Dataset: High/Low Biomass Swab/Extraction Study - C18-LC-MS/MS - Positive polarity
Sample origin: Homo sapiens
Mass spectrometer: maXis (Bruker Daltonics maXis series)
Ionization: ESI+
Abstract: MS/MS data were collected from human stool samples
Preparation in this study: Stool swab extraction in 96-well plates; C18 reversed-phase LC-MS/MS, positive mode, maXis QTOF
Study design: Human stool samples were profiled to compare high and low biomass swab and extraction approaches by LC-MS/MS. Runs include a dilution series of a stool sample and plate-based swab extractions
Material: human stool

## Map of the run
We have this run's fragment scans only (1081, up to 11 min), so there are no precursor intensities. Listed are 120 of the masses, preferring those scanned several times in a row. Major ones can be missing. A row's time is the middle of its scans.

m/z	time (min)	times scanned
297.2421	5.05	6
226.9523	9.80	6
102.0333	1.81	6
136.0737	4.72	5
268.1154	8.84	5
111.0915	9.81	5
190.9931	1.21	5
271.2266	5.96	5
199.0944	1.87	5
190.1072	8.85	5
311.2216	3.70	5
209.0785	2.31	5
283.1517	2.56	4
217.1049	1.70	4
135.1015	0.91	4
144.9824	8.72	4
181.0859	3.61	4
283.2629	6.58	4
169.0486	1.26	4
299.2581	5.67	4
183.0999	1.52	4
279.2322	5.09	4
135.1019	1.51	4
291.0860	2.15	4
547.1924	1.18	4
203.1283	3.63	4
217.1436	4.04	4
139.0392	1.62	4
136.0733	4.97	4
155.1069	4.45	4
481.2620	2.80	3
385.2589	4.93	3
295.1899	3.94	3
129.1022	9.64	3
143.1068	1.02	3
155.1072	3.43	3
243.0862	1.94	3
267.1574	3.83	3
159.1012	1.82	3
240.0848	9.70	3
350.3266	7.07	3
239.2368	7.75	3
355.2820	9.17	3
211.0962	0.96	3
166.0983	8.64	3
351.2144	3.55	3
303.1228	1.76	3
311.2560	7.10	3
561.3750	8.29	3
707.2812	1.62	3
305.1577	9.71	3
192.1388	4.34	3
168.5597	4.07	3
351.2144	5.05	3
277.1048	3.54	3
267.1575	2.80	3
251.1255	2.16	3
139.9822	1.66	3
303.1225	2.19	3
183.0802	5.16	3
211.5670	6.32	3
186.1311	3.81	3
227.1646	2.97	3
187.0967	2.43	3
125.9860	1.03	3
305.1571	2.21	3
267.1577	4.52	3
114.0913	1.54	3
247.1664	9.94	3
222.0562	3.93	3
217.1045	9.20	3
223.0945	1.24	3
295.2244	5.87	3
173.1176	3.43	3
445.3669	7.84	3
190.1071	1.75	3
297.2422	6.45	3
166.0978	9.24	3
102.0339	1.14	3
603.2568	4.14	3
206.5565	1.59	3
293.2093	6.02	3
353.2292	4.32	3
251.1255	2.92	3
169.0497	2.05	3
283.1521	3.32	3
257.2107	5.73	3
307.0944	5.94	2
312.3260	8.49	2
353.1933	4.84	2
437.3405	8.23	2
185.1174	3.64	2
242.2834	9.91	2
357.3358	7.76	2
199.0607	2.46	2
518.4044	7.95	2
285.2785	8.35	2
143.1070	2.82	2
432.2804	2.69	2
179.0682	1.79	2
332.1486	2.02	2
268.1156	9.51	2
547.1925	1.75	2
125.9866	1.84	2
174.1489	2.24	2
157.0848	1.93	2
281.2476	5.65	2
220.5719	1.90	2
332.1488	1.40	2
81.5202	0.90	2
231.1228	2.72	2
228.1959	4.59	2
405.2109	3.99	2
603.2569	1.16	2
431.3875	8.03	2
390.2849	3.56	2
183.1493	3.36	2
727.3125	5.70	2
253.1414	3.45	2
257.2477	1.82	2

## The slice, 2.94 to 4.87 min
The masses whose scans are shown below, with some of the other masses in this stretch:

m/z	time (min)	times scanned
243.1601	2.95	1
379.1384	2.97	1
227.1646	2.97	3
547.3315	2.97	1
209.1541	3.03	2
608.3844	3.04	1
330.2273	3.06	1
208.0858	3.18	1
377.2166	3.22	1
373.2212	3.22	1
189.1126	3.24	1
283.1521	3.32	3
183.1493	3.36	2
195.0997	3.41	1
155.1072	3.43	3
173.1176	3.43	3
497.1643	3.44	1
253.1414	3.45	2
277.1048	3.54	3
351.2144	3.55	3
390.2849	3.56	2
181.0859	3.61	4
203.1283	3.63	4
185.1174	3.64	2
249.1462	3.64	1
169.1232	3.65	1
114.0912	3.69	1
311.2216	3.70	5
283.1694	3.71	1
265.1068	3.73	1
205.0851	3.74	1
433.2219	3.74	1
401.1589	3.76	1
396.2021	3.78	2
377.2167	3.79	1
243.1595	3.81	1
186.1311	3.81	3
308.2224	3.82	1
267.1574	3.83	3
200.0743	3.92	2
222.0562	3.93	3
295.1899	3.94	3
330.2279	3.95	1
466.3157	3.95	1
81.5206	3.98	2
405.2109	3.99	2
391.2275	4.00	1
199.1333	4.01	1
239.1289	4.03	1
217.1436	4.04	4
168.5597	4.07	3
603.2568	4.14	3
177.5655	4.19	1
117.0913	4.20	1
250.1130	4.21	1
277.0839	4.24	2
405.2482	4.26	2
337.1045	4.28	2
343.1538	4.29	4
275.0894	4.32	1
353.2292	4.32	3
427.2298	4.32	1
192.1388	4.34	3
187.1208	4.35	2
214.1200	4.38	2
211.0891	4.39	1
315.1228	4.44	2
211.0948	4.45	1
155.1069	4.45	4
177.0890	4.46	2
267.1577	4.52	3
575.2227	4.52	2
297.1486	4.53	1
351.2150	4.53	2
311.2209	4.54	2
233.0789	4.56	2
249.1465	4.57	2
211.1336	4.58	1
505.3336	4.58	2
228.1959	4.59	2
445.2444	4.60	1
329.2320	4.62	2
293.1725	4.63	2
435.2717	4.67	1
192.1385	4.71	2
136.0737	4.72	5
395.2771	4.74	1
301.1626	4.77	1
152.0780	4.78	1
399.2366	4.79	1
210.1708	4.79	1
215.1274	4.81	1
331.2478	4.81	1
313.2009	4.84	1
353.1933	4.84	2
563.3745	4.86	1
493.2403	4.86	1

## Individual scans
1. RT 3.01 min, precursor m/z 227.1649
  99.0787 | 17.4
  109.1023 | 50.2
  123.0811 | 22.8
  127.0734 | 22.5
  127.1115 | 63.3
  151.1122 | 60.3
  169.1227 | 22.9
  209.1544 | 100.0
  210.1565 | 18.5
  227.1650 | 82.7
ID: The ion is C13H23O3+. (p = 1.00).
Peak formulas, by exact mass: 109.1023 C8H13+ | 123.0811 C8H11O+ | 127.1115 C8H15O+ | 151.1122 C10H15O+ loss of C3H8O2 | 169.1227 C10H17O2+ loss of C3H6O | 209.1544 C13H21O2+ loss of H2O | 227.1650 C13H23O3+ precursor

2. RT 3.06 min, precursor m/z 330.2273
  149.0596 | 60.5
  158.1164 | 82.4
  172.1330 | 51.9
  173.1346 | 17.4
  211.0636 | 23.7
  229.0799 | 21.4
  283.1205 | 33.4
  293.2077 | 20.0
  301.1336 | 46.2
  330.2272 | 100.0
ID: Best ion formula, uncertain: C17H32NO5+.

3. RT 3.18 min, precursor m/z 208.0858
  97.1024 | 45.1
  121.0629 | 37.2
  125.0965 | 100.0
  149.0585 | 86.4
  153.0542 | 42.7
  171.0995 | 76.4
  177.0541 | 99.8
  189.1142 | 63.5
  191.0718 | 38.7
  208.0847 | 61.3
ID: Unassigned.

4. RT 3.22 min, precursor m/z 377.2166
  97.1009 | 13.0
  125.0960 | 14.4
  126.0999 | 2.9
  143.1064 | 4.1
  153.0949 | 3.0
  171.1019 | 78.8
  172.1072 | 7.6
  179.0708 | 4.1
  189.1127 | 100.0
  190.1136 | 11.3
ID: The ion is C18H33O8+. (p = 1.00). Class: Fatty Acyls.
Peak formulas, by exact mass: 97.1009 C7H13+ | 125.0960 C8H13O+ | 143.1064 C8H15O2+ | 171.1019 C9H15O3+ | 179.0708 C10H11O3+ | 189.1127 C9H17O4+

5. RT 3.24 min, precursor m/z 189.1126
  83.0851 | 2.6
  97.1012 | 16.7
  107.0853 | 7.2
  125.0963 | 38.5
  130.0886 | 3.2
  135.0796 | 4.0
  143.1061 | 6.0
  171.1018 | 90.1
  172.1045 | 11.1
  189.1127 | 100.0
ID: Level 2: Azelaic acid | C9H16O4 | [M+H]+ | O=C(O)CCCCCCCC(=O)O Stereochemistry is not determined.
Peak formulas, by exact mass: 83.0851 C6H11+ | 97.1012 C7H13+ loss of C2H4O4 | 107.0853 C8H11+ | 125.0963 C8H13O+ loss of CH2O2 + H2O | 135.0796 C9H11O+ loss of 3 H2O | 143.1061 C8H15O2+ loss of CH2O2 | 171.1018 C9H15O3+ loss of H2O | 189.1127 C9H17O4+ precursor

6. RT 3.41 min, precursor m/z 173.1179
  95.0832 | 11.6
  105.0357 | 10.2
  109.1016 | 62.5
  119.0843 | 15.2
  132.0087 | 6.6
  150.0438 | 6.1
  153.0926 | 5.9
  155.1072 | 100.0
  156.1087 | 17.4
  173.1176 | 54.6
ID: Likely formula C9H16O3 ([M+H]+, ion C9H17O3+). (p = 0.95).
Peak formulas, by exact mass: 109.1016 C8H13+ loss of CH2O2 + H2O | 119.0843 C9H11+ loss of 3 H2O | 155.1072 C9H15O2+ loss of H2O | 173.1176 C9H17O3+ precursor

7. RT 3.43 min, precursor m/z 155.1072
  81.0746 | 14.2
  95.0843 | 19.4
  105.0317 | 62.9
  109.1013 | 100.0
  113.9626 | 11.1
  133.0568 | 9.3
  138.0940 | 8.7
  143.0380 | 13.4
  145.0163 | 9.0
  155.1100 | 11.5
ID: Appears at about the same time as scan 6, and the two masses fit one molecule, C9H16O3, as [M+H]+ there and [M+H-H2O]+ here. The ion is then C9H15O2+.
Peak formulas, by exact mass: 95.0843 C7H11+ loss of C2H4O2 | 109.1013 C8H13+ loss of CH2O2

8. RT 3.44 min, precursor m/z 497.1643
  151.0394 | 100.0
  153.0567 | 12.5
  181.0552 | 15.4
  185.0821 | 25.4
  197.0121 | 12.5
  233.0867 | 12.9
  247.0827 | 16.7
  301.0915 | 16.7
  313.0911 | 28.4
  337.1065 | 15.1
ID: Best ion formula, uncertain: C23H29O12+. (p = 0.57).
Ranked candidates for C23H28O12 [M+H]+: COc1cc(C(=O)OCC2OC(Oc3cc(OC)c(OC)c(OC)c3)C(O)C(O)C2O)ccc1O, p=0.12 | not listed, p=0.88
Peak formulas, by exact mass: 151.0394 C8H7O3+ | 185.0821 C9H13O4+ | 247.0827 C10H15O7+ | 301.0915 C13H17O8+ | 313.0911 C14H17O8+ | 337.1065 C20H17O5+

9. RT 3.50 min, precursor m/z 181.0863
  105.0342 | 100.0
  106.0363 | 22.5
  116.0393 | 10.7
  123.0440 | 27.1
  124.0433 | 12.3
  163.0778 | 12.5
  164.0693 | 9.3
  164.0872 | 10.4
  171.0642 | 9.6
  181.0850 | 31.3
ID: Likely formula C10H12O3 ([M+H]+, ion C10H13O3+). (p = 0.93).
Ranked candidates for C10H12O3 [M+H]+: 2-hydroxypropyl benzoate, CC(O)COC(=O)c1ccccc1, p=0.38 | not listed, p=0.62
Peak formulas, by exact mass: 105.0342 C7H5O+ loss of C3H8O2 | 123.0440 C7H7O2+ loss of C3H6O | 181.0850 C10H13O3+ precursor

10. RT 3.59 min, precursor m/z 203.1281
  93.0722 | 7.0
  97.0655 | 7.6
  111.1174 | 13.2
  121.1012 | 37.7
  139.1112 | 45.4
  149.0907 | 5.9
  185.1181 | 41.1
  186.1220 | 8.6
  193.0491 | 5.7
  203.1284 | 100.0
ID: The ion is C10H19O4+. (p = 1.00).
Peak formulas, by exact mass: 97.0655 C6H9O+ | 111.1174 C8H15+ loss of C2H4O4 | 121.1012 C9H13+ | 139.1112 C9H15O+ loss of CH2O2 + H2O | 185.1181 C10H17O3+ loss of H2O | 203.1284 C10H19O4+ precursor

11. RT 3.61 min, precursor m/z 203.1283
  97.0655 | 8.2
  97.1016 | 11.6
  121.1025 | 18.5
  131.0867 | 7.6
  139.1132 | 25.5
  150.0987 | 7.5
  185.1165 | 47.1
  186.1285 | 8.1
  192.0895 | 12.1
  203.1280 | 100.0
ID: The ion is C10H19O4+. (p = 0.98).
Peak formulas, by exact mass: 97.0655 C6H9O+ | 97.1016 C7H13+ | 121.1025 C9H13+ | 131.0867 C10H11+ | 139.1132 C9H15O+ loss of CH2O2 + H2O | 185.1165 C10H17O3+ loss of H2O | 203.1280 C10H19O4+ precursor

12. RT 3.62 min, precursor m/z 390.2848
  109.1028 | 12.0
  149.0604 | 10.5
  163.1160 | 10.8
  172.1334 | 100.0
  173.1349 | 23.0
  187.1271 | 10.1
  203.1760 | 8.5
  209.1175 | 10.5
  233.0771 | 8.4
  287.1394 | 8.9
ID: Small ions: 109.1028 C8H13+.

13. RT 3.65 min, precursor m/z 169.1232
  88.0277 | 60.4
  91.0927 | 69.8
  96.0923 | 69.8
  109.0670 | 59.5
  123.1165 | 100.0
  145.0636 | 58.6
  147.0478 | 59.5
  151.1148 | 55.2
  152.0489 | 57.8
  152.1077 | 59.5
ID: The ion is C10H17O2+. Some main peaks are unassigned, so the spectrum may be mixed.

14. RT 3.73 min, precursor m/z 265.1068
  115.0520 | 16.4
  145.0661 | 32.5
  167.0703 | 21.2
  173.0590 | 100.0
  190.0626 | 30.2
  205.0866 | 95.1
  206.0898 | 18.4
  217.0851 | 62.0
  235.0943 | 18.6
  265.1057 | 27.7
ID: The ion is C14H17O5+. (p = 1.00).
Peak formulas, by exact mass: 145.0661 C10H9O+ | 167.0703 C9H11O3+ loss of C5H6O2 | 173.0590 C11H9O2+ loss of C3H8O3 | 205.0866 C12H13O3+ loss of C2H4O2 | 217.0851 C13H13O3+ loss of CH4O2 | 265.1057 C14H17O5+ precursor

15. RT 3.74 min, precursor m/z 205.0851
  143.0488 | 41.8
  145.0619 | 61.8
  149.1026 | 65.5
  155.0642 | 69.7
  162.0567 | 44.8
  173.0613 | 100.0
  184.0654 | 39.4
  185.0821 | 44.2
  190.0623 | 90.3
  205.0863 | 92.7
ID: Best ion formula, uncertain: C12H13O3+. Possibly formed in the source. Some main peaks are unassigned, so the spectrum may be mixed.

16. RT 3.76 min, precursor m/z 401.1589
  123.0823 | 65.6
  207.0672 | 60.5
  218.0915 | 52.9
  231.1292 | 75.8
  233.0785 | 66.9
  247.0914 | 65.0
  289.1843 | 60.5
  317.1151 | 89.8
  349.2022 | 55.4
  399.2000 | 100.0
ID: Best ion formula, uncertain: C22H25O7+. This scan alone may not settle the call. Some main peaks are unassigned, so the spectrum may be mixed.

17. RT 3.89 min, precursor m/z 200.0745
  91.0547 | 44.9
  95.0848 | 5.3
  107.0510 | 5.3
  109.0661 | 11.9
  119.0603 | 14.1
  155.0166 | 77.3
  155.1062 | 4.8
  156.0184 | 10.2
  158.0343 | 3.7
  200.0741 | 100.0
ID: The ion is C9H14NO2S+. (p = 1.00).
Peak formulas, by exact mass: 91.0547 C7H7+ | 95.0848 C7H11+ | 109.0661 C7H9O+ loss of C2H5NOS | 155.0166 C7H7O2S+ loss of C2H7N | 200.0741 C9H14NO2S+ precursor

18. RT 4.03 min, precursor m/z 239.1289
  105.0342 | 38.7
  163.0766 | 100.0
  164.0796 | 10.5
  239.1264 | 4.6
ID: Likely formula C13H18O4 ([M+H]+, ion C13H19O4+). (p = 1.00).
Peak formulas, by exact mass: 105.0342 C7H5O+ | 163.0766 C10H11O2+ loss of C3H8O2 | 239.1264 C13H19O4+ precursor

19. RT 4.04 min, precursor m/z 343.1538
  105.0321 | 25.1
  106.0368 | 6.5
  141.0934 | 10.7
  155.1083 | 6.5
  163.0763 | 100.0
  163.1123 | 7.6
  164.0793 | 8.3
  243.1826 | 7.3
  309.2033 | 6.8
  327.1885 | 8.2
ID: Likely Di(propylene glycol) dibenzoate, CC(COCC(C)OC(=O)c1ccccc1)OC(=O)c1ccccc1 or a close isomer (C20H22O5, [M+H]+). (p = 0.74).
Ranked candidates for C20H22O5 [M+H]+: Di(propylene glycol) dibenzoate, CC(COCC(C)OC(=O)c1ccccc1)OC(=O)c1ccccc1, p=0.43 | 2-(2-benzoyloxypropoxy)propyl benzoate, CC(COC(=O)c1ccccc1)OCC(C)OC(=O)c1ccccc1, p=0.06 | 3-(3-benzoyloxypropoxy)propyl benzoate, O=C(OCCCOCCCOC(=O)c1ccccc1)c1ccccc1, p=0.05 | not listed, p=0.46
Peak formulas, by exact mass: 105.0321 C7H5O+ | 155.1083 C9H15O2+ | 163.0763 C10H11O2+ | 163.1123 C11H15O+

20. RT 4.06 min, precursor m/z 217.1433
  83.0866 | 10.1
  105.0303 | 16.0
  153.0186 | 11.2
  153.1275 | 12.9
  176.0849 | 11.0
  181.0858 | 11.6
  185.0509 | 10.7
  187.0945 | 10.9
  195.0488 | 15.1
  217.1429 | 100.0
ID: Best ion formula, uncertain: C11H21O4+. This scan alone may not settle the call.

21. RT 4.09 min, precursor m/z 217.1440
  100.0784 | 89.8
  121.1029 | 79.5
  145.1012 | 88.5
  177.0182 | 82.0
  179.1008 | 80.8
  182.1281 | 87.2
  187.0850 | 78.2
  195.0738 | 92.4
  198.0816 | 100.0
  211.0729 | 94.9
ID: Best ion formula, uncertain: C11H21O4+. Some main peaks are unassigned, so the spectrum may be mixed.

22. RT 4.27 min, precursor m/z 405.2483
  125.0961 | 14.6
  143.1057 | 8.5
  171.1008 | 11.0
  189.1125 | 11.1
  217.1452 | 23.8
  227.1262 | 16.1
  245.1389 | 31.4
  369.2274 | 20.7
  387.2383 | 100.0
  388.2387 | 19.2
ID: Best ion formula, uncertain: C20H37O8+.
Peak formulas, by exact mass: 125.0961 C8H13O+ | 143.1057 C8H15O2+ | 171.1008 C9H15O3+ | 189.1125 C9H17O4+ | 217.1452 C11H21O4+ | 227.1262 C12H19O4+ | 245.1389 C12H21O5+ | 369.2274 C20H33O6+ loss of 2 H2O | 387.2383 C20H35O7+ loss of H2O

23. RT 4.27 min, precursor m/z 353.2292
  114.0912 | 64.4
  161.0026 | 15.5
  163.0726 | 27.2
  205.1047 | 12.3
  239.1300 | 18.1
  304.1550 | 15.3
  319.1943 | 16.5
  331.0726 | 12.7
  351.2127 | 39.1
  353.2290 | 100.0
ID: Best ion formula, uncertain: C18H34NaO5+. This ion alone may not settle the call. Some main peaks are unassigned, so the spectrum may be mixed.

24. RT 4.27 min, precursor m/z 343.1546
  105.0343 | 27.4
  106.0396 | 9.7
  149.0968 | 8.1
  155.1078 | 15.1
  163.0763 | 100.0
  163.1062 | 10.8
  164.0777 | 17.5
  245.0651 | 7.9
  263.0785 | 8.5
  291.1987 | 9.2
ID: Likely Di(propylene glycol) dibenzoate, CC(COCC(C)OC(=O)c1ccccc1)OC(=O)c1ccccc1 or a close isomer (C20H22O5, [M+H]+). (p = 0.74).
Ranked candidates for C20H22O5 [M+H]+: Di(propylene glycol) dibenzoate, CC(COCC(C)OC(=O)c1ccccc1)OC(=O)c1ccccc1, p=0.43 | 2-(2-benzoyloxypropoxy)propyl benzoate, CC(COC(=O)c1ccccc1)OCC(C)OC(=O)c1ccccc1, p=0.06 | 3-(3-benzoyloxypropoxy)propyl benzoate, O=C(OCCCOCCCOC(=O)c1ccccc1)c1ccccc1, p=0.06 | not listed, p=0.45
Peak formulas, by exact mass: 105.0343 C7H5O+ | 149.0968 C10H13O+ | 155.1078 C9H15O2+ | 163.0763 C10H11O2+

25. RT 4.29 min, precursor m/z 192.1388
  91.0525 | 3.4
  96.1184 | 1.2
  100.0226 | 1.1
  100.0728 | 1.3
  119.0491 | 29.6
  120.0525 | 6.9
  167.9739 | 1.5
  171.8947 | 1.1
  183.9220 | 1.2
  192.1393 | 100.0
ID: The ion is C12H18NO+. This scan alone may not settle the call. (p = 0.98).
Peak formulas, by exact mass: 119.0491 C8H7O+ loss of C4H11N | 192.1393 C12H18NO+ precursor

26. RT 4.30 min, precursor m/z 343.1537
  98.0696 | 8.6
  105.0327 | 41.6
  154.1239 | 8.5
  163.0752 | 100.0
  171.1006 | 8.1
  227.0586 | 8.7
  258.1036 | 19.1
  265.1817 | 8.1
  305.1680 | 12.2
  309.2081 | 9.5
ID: Likely Di(propylene glycol) dibenzoate, CC(COCC(C)OC(=O)c1ccccc1)OC(=O)c1ccccc1 or a close isomer (C20H22O5, [M+H]+). (p = 0.74).
Ranked candidates for C20H22O5 [M+H]+: Di(propylene glycol) dibenzoate, CC(COCC(C)OC(=O)c1ccccc1)OC(=O)c1ccccc1, p=0.48 | 2-(2-benzoyloxypropoxy)propyl benzoate, CC(COC(=O)c1ccccc1)OCC(C)OC(=O)c1ccccc1, p=0.07 | 3-(3-benzoyloxypropoxy)propyl benzoate, O=C(OCCCOCCCOC(=O)c1ccccc1)c1ccccc1, p=0.07 | 3-(2-benzoyloxypropoxy)propyl benzoate, CC(COCCCOC(=O)c1ccccc1)OC(=O)c1ccccc1, p=0.03 | not listed, p=0.35
Peak formulas, by exact mass: 105.0327 C7H5O+ | 163.0752 C10H11O2+ | 171.1006 C9H15O3+

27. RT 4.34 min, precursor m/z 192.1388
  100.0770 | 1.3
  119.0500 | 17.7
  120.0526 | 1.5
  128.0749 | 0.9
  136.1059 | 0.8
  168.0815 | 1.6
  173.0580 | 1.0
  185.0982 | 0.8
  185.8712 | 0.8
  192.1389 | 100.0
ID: The ion is C12H18NO+. (p = 0.99).
Peak formulas, by exact mass: 100.0770 C5H10NO+ loss of C7H8 | 119.0500 C8H7O+ loss of C4H11N | 192.1389 C12H18NO+ precursor

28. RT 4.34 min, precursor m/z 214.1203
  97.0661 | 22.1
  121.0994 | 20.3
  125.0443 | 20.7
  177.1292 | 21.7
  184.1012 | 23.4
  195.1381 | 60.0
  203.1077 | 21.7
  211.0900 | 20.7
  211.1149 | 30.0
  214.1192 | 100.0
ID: The ion is C12H17NNaO+. This ion alone may not settle the call. Some main peaks are unassigned, so the spectrum may be mixed.

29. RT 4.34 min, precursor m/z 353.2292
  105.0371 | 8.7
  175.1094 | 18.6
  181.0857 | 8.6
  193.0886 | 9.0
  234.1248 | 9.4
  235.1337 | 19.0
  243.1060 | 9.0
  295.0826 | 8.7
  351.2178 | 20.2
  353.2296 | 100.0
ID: Best ion formula, uncertain: C18H34NaO5+. This ion alone may not settle the call.

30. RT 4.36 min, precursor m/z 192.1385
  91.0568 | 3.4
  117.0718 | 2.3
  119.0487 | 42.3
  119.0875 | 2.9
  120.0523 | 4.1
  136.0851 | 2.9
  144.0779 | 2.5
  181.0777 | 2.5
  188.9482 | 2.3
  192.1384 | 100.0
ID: The ion is C12H18NO+. (p = 1.00).
Peak formulas, by exact mass: 119.0487 C8H7O+ loss of C4H11N | 192.1384 C12H18NO+ precursor

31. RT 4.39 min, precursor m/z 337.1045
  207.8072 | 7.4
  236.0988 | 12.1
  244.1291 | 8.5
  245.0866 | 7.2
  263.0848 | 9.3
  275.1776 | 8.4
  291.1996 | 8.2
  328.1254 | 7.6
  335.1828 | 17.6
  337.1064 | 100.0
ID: Best ion formula, uncertain: C18H18NaO5+. This ion alone may not settle the call.

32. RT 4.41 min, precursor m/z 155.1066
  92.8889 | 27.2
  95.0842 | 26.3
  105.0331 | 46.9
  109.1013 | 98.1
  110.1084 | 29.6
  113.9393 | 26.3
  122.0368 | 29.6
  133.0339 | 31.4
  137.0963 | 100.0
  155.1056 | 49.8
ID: The ion is C9H15O2+.

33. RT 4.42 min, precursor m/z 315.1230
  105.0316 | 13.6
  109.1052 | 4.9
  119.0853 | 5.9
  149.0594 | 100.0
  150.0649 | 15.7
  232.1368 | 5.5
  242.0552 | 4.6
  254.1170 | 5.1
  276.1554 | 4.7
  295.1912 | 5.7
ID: Best ion formula, uncertain: C18H19O5+. (p = 0.57).
Ranked candidates for C18H18O5 [M+H]+: Diethylene glycol dibenzoate, O=C(OCCOCCOC(=O)c1ccccc1)c1ccccc1, p=0.43 | not listed, p=0.57
Peak formulas, by exact mass: 119.0853 C9H11+ | 149.0594 C9H9O2+

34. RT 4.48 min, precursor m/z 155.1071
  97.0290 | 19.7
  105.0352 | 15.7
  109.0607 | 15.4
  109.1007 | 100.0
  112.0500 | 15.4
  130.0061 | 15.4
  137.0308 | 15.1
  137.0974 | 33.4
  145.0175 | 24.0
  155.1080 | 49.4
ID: Likely formula C9H14O2 ([M+H]+, ion C9H15O2+). (p = 0.84).
Peak formulas, by exact mass: 97.0290 C5H5O2+ loss of C4H10 | 109.1007 C8H13+ loss of CH2O2 | 137.0974 C9H13O+ loss of H2O | 155.1080 C9H15O2+ precursor

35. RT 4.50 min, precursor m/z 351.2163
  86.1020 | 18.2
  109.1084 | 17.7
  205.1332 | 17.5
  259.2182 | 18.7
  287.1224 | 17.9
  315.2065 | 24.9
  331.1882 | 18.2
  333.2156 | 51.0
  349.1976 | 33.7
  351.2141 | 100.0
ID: Best ion formula, uncertain: C20H31O5+. This scan alone may not settle the call. Some main peaks are unassigned, so the spectrum may be mixed.

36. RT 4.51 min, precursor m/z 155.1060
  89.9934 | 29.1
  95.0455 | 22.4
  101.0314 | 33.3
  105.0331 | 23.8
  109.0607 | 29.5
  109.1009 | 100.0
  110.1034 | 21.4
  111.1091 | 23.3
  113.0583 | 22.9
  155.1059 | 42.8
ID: Best ion formula, uncertain: C9H15O2+. This scan alone may not settle the call. Some main peaks are unassigned, so the spectrum may be mixed.

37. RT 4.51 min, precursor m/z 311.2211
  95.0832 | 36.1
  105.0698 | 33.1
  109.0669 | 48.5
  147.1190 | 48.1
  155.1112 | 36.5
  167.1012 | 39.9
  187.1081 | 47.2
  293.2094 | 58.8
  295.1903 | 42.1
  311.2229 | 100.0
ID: Best ion formula, uncertain: C18H31O4+. Some main peaks are unassigned, so the spectrum may be mixed.

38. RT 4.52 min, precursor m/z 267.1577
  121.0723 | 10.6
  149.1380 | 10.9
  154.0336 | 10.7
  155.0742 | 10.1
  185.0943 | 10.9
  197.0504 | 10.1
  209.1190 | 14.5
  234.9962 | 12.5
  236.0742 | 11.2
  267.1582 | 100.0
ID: Best ion formula, uncertain: C15H23O4+. This scan alone may not settle the call.

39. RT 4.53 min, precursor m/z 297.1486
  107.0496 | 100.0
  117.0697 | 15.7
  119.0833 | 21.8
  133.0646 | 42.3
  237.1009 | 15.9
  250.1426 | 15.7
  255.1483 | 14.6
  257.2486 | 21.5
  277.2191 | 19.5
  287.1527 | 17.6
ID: Best ion formula, uncertain: C19H21O3+. Some main peaks are unassigned, so the spectrum may be mixed.

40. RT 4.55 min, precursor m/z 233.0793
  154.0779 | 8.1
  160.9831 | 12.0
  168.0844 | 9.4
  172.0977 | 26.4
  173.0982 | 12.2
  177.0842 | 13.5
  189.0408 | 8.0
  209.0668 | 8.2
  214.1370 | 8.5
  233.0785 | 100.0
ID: Best ion formula, uncertain: C11H14NaO4+. This ion alone may not settle the call.

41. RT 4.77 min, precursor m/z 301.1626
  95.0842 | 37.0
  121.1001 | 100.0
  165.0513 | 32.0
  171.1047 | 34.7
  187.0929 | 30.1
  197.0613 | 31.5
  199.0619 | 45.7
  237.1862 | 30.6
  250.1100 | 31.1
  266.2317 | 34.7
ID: Precursor loses C6H12O6 to 121.1001.

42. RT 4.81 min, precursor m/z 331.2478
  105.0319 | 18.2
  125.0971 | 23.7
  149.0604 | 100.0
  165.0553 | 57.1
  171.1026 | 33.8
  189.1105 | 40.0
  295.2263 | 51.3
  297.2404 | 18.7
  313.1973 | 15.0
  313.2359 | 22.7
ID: Best ion formula, uncertain: C18H35O5+. (p = 0.85).
Peak formulas, by exact mass: 125.0971 C8H13O+ | 149.0604 C9H9O2+ | 171.1026 C9H15O3+ | 189.1105 C9H17O4+ | 295.2263 C18H31O3+ loss of 2 H2O | 313.2359 C18H33O4+ loss of H2O

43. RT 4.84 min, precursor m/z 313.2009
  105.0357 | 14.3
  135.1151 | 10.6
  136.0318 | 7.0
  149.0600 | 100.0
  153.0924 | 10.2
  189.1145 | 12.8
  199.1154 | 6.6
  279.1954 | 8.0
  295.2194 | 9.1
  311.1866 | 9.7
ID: Best ion formula, uncertain: C17H29O5+. This ion alone may not settle the call. (p = 0.68).
Peak formulas, by exact mass: 149.0600 C9H9O2+ | 153.0924 C9H13O2+

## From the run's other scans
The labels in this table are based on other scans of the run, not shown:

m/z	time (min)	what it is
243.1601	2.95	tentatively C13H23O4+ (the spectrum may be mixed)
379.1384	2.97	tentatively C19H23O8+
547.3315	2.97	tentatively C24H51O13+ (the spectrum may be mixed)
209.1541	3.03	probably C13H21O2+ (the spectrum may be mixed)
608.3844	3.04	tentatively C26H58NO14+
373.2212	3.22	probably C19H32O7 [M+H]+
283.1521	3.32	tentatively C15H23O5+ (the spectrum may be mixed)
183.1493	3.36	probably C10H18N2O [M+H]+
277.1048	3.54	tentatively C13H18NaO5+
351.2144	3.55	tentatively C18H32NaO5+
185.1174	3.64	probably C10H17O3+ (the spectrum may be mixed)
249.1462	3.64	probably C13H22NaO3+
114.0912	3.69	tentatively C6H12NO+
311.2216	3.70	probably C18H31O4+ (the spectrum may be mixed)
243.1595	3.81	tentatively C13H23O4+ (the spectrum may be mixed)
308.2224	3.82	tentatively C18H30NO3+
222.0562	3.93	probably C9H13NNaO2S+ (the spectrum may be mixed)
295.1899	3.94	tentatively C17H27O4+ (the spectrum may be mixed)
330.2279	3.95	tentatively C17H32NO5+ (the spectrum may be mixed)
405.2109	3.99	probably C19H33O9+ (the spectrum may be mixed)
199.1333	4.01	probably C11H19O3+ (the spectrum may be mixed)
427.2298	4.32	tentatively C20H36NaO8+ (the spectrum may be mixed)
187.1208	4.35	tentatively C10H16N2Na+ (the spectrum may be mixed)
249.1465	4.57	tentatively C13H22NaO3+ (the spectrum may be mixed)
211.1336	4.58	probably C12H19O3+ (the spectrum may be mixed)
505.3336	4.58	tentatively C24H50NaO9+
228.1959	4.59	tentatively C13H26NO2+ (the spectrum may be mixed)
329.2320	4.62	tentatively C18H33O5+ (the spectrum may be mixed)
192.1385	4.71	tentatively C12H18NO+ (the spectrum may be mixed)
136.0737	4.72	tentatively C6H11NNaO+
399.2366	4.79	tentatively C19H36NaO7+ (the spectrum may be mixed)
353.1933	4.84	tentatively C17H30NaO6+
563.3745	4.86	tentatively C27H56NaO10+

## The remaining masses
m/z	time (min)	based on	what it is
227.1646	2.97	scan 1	C13H23O3+
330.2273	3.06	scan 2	tentatively C17H32NO5+
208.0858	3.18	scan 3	not assigned
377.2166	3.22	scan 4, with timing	probably [2M+H]+ of the molecule that gives 189.1126 (putatively Azelaic acid)
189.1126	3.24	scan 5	putatively Azelaic acid, C9H16O4 [M+H]+
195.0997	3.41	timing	probably [M+Na]+ of the molecule that gives 173.1176 (C9H16O3)
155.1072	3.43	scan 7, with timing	probably [M+H-H2O]+ of the molecule that gives 173.1176 (C9H16O3)
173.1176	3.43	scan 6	probably C9H16O3 [M+H]+
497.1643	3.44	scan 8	tentatively C23H29O12+
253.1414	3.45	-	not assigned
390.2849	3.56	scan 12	not assigned
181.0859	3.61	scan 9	probably C10H12O3 [M+H]+
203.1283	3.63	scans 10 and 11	C10H19O4+
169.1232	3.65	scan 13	probably C10H17O2+ (the spectrum may be mixed)
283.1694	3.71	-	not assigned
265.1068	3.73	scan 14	C14H17O5+
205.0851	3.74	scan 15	tentatively C12H13O3+ (the spectrum may be mixed)
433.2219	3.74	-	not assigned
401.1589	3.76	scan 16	tentatively C22H25O7+ (the spectrum may be mixed)
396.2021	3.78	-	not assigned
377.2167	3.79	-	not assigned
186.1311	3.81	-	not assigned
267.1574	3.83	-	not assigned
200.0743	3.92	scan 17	C9H14NO2S+
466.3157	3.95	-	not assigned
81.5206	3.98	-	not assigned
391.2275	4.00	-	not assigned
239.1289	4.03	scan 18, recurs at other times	probably C13H18O4 [M+H]+ (perhaps background, or a peak's tail)
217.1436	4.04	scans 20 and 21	tentatively C11H21O4+
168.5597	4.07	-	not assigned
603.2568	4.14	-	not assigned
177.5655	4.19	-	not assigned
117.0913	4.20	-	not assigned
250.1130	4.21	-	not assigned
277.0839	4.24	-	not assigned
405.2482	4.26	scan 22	tentatively C20H37O8+
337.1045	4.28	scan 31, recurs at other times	tentatively C18H18NaO5+ (perhaps background, or a peak's tail)
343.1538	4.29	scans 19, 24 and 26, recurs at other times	likely Di(propylene glycol) dibenzoate or an isomer, C20H22O5 [M+H]+, usually a lab contaminant (perhaps background, or a peak's tail)
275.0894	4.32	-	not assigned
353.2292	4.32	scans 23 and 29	tentatively C18H34NaO5+ (the spectrum may be mixed)
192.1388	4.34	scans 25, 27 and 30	probably C12H18NO+
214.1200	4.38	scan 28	probably C12H17NNaO+ (the spectrum may be mixed)
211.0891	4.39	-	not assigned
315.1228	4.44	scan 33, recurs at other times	tentatively C18H19O5+ (perhaps background, or a peak's tail)
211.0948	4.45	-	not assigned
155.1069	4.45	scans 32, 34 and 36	probably C9H14O2 [M+H]+
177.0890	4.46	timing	probably [M+Na]+ of the molecule that gives 155.1069 (C9H14O2)
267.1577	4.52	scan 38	tentatively C15H23O4+
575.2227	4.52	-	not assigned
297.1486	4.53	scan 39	tentatively C19H21O3+ (the spectrum may be mixed)
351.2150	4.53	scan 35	tentatively C20H31O5+ (the spectrum may be mixed)
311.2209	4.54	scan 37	tentatively C18H31O4+ (the spectrum may be mixed)
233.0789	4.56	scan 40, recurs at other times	tentatively C11H14NaO4+ (perhaps background, or a peak's tail)
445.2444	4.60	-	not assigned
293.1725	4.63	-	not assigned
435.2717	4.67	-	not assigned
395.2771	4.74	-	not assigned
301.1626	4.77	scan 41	not assigned
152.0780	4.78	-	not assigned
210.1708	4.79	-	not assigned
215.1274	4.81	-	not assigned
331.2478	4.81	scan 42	tentatively C18H35O5+
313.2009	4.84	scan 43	tentatively C17H29O5+
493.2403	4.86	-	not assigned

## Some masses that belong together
- At 3.24 min, 2 masses probably come from one molecule, putatively Azelaic acid (C9H16O4): 189.1126 [M+H]+ and 377.2166 [2M+H]+.
- At 3.43 min, 3 masses probably come from one molecule, C9H16O3: 173.1176 [M+H]+, 195.0997 [M+Na]+ and 155.1072 [M+H-H2O]+.
- At 4.45 min, 2 masses probably come from one molecule, C9H14O2: 155.1069 [M+H]+ and 177.0890 [M+Na]+.